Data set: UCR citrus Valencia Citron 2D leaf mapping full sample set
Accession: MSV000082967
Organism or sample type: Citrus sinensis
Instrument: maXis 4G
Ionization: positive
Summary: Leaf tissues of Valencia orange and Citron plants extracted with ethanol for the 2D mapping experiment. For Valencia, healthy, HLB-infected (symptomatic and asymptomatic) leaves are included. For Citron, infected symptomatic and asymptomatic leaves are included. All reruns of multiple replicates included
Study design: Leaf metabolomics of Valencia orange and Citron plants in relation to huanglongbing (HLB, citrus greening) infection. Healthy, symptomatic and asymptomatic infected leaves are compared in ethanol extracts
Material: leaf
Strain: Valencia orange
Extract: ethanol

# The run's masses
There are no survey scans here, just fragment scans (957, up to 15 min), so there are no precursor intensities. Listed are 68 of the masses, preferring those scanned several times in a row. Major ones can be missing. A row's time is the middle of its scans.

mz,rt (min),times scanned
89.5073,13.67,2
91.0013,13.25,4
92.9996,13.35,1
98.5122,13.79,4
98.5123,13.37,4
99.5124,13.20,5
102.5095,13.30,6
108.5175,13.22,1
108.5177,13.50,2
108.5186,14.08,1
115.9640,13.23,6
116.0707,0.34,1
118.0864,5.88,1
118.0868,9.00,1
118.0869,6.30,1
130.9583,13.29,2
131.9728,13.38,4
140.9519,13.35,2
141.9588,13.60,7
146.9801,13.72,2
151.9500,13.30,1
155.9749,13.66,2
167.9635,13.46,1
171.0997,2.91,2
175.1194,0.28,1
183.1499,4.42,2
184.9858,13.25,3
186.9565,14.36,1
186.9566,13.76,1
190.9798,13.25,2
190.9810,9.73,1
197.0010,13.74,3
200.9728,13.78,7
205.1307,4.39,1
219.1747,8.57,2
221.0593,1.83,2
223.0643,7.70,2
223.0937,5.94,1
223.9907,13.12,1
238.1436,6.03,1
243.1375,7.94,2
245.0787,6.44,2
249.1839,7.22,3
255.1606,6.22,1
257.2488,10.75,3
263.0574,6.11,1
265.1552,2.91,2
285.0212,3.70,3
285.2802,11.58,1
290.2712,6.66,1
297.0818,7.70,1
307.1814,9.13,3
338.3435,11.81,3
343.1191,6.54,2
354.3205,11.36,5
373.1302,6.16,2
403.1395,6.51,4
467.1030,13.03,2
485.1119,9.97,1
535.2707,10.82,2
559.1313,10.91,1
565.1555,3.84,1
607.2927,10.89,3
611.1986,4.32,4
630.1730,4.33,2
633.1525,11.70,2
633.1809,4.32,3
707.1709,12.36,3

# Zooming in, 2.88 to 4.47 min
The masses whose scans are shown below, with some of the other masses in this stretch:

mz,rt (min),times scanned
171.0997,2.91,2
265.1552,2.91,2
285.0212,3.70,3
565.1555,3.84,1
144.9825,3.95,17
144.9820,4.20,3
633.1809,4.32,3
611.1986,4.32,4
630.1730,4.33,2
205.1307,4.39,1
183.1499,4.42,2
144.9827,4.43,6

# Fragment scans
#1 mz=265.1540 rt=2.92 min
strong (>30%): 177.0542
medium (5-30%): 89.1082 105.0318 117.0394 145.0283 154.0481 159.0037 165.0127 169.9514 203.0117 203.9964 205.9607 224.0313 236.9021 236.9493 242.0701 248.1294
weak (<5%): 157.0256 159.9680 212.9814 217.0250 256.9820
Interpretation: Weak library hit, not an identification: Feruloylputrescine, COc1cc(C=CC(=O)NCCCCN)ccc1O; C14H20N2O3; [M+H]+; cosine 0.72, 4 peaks. Candidate ion formulas, none certain: C14H21N2O3+, score 0.90. If right, neutral C14H20N2O3, [M+H]+.

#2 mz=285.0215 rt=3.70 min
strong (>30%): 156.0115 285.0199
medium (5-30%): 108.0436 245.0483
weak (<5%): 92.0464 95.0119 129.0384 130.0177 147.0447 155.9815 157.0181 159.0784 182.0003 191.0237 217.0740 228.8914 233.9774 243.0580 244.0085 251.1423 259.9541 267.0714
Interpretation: [M+H]+ of C10H9ClN4O2S; probably Sulfachloropyridazine, Nc1ccc(S(=O)(=O)Nc2ccc(Cl)nn2)cc1 or a near isomer. Likely class: Benzene and substituted derivatives.
Possible structures for C10H9ClN4O2S [M+H]+ (probability):
  Sulfachloropyridazine, Nc1ccc(S(=O)(=O)Nc2ccc(Cl)nn2)cc1 (30%)
  Sulfaclozine, Nc1ccc(S(=O)(=O)Nc2cncc(Cl)n2)cc1 (19%)
  not listed (51%)

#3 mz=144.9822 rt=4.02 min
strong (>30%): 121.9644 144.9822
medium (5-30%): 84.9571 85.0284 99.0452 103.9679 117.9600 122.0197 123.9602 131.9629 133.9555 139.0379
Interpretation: Reads as inorganic or metal-containing ion.

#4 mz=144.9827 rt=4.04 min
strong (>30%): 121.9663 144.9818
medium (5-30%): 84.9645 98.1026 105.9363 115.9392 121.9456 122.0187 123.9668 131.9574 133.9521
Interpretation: Reads as inorganic or metal-containing ion.

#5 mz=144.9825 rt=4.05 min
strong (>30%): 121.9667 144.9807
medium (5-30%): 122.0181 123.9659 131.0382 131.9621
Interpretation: Best ion formula, uncertain: C2H7ClO3P+. A better scan would help confirm this. Some main peaks are unassigned, so the spectrum may be mixed.

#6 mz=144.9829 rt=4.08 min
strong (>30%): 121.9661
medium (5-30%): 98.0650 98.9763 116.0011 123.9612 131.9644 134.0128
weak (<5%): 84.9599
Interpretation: Best ion formula, uncertain: C5H2N2NaS+. A better scan would help confirm this. Some main peaks are unassigned, so the spectrum may be mixed.

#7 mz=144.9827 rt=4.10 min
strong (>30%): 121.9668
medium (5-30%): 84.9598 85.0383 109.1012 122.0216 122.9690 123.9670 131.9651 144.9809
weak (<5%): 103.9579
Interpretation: Reads as inorganic or metal-containing ion.

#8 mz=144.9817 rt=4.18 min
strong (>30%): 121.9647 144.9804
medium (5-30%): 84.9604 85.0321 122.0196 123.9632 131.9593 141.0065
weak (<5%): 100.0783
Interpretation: Reads as inorganic or metal-containing ion.

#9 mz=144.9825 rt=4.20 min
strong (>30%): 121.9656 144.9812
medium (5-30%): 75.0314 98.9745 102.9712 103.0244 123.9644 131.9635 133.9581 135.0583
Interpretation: Best ion formula, uncertain: C2H7ClO3P+. A better scan would help confirm this. Some main peaks are unassigned, so the spectrum may be mixed.

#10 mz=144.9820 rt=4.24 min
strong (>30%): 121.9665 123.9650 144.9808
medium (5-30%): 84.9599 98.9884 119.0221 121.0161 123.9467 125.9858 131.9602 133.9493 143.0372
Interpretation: Reads as inorganic or metal-containing ion.

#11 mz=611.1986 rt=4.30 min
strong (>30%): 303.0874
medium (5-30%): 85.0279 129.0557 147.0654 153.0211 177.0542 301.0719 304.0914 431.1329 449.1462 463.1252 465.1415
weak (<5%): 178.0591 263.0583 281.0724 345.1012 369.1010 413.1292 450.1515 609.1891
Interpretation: Formula C28H34O15, ion [M+H]+. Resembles Hesperidin (COc1ccc(C2CC(=O)c3c(O)cc(OC4OC(COC5OC(C)C(O)C(O)C5O)C(O)C(O)C4O)cc3O2)cc1O) but not peak for peak; possibly an isomer. Could also be 7-[(2-O-alpha-L-Rhamnopyranosyl-beta-D-glucopyranosyl)oxy]-4',5-dihydroxy-3'-methoxyflavanone (COc1cc(C2CC(=O)c3c(O)cc(OC4OC(CO)C(O)C(O)C4OC4OC(C)C(O)C(O)C4O)cc3O2)ccc1O). Class: Phenylpropanoids and polyketides > Flavonoids.

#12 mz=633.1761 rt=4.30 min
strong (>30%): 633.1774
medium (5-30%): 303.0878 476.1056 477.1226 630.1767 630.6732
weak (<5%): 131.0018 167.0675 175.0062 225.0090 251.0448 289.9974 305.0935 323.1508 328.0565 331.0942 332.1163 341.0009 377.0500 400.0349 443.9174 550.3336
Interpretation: Comes out with scan 11, and together they fit one molecule, C28H34O15, as [M+H]+ there and [M+Na]+ here. So this ion is probably C28H34NaO15+.
Possible structures for C28H34O15 [M+Na]+ (probability):
  Hesperidin, COc1ccc(C2CC(=O)c3c(O)cc(OC4OC(COC5OC(C)C(O)C(O)C5O)C(O)C(O)C4O)cc3O2)cc1O (10%)
  Clematin, COc1cc(C2CC(=O)c3c(O)cc(OC4OC(COC5OC(C)C(O)C(O)C5O)C(O)C(O)C4O)cc3O2)ccc1O (4%)
  not listed (86%)

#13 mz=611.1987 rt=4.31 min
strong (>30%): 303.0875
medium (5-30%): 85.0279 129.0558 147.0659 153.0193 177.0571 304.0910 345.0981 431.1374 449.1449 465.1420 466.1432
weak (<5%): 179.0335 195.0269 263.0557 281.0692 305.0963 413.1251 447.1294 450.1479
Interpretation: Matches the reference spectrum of Hesperidin. Formula C28H34O15, ion [M+H]+, structure COc1ccc(C2CC(=O)c3c(O)cc(OC4OC(COC5OC(C)C(O)C(O)C5O)C(O)C(O)C4O)cc3O2)cc1O. Could also be 7-[(2-O-alpha-L-Rhamnopyranosyl-beta-D-glucopyranosyl)oxy]-4',5-dihydroxy-3'-methoxyflavanone (COc1cc(C2CC(=O)c3c(O)cc(OC4OC(CO)C(O)C(O)C4OC4OC(C)C(O)C(O)C4O)cc3O2)ccc1O). Compound class: Phenylpropanoids and polyketides > Flavonoids.

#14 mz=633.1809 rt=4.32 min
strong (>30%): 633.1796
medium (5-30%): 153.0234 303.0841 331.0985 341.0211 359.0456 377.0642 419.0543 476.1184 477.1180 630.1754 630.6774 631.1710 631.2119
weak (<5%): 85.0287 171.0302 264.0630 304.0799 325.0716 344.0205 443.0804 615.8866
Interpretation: Elutes with scan 13, and together they fit one molecule, C28H34O15, as [M+H]+ there and [M+Na]+ here. The ion is then C28H34NaO15+.

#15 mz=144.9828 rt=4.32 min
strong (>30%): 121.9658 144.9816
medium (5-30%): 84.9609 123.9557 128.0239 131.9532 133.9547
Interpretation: Best ion formula, uncertain: C5H2N2NaS+. Some main peaks are unassigned, so the spectrum may be mixed.

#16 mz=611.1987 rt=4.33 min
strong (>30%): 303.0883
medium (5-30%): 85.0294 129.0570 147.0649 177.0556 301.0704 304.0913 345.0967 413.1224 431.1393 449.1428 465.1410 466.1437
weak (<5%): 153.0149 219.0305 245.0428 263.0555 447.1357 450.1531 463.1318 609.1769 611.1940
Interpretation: Tentatively Hesperidin, COc1ccc(C2CC(=O)c3c(O)cc(OC4OC(COC5OC(C)C(O)C(O)C5O)C(O)C(O)C4O)cc3O2)cc1O or a related isomer (C28H34O15, [M+H]+).

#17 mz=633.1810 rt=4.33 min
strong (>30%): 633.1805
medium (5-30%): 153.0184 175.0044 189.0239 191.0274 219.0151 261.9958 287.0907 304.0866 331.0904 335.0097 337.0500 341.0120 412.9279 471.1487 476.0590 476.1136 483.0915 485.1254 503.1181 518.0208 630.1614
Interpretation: Elutes with scan 13, and the two masses fit one molecule, C28H34O15, as [M+H]+ there and [M+Na]+ here. [M+Na]+ of C28H34O15; probably Hesperidin, COc1ccc(C2CC(=O)c3c(O)cc(OC4OC(COC5OC(C)C(O)C(O)C5O)C(O)C(O)C4O)cc3O2)cc1O or a near isomer. Likely class: Flavonoids. Another ion of the same compound would help confirm this.

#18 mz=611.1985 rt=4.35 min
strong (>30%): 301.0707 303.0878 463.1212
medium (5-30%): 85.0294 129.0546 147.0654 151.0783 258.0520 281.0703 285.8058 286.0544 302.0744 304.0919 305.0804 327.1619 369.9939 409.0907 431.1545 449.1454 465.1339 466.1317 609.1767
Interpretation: [M+H]+ of C28H34O15; probably Hesperidin, COc1ccc(C2CC(=O)c3c(O)cc(OC4OC(COC5OC(C)C(O)C(O)C5O)C(O)C(O)C4O)cc3O2)cc1O or a near isomer. Likely class: Flavonoids.
Possible structures for C28H34O15 [M+H]+ (probability):
  Hesperidin, COc1ccc(C2CC(=O)c3c(O)cc(OC4OC(COC5OC(C)C(O)C(O)C5O)C(O)C(O)C4O)cc3O2)cc1O (33%)
  Neohesperidin, COc1ccc(C2CC(=O)c3c(O)cc(OC4OC(CO)C(O)C(O)C4OC4OC(C)C(O)C(O)C4O)cc3O2)cc1O (4%)
  Clematin, COc1cc(C2CC(=O)c3c(O)cc(OC4OC(COC5OC(C)C(O)C(O)C5O)C(O)C(O)C4O)cc3O2)ccc1O (4%)
  COc1ccc(C=CC(=O)c2c(O)cc(OC3OC(CO)C(O)C(O)C3OC3OC(C)C(O)C(O)C3O)cc2O)cc1O (4%)
  not listed (55%)

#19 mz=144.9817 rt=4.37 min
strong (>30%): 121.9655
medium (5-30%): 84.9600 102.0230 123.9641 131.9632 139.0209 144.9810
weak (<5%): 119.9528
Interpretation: Reads as inorganic or metal-containing ion.

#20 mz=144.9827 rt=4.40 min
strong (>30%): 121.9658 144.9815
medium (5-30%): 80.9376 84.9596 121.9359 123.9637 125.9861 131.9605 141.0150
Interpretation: Best ion formula, uncertain: C5H2N2NaS+. A better scan would help confirm this. Some main peaks are unassigned, so the spectrum may be mixed.

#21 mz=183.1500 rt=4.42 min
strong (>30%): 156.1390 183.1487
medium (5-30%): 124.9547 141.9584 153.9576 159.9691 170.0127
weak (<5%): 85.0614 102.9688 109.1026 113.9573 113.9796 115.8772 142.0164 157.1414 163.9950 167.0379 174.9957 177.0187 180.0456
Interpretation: Best ion formula, uncertain: C10H19N2O+. Another ion of the same compound would help confirm this.

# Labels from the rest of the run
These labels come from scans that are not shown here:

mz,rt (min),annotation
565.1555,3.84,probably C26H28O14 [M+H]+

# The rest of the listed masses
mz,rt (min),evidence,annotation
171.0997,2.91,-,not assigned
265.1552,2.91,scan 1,not assigned
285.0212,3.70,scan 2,"likely Sulfachloropyridazine or an isomer, C10H9ClN4O2S [M+H]+, often an added standard"
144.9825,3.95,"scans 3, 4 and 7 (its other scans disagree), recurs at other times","probably an inorganic or metal-containing ion (perhaps background, or a peak's tail)"
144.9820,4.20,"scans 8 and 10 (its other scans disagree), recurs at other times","probably an inorganic or metal-containing ion (perhaps background, or a peak's tail)"
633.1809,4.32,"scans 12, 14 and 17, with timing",probably [M+Na]+ of the molecule that gives 611.1986 (putatively Hesperidin or an isomer)
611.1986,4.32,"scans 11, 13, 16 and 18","putatively Hesperidin or an isomer, C28H34O15 [M+H]+"
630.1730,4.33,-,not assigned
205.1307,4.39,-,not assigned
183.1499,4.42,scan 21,tentatively C10H19N2O+
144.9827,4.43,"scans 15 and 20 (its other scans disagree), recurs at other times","tentatively C5H2N2NaS+ (the spectrum may be mixed) (perhaps background, or a peak's tail)"

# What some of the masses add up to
- At 4.32 min, 2 masses probably come from one molecule, putatively Hesperidin or an isomer (C28H34O15): 611.1986 [M+H]+ and 633.1809 [M+Na]+.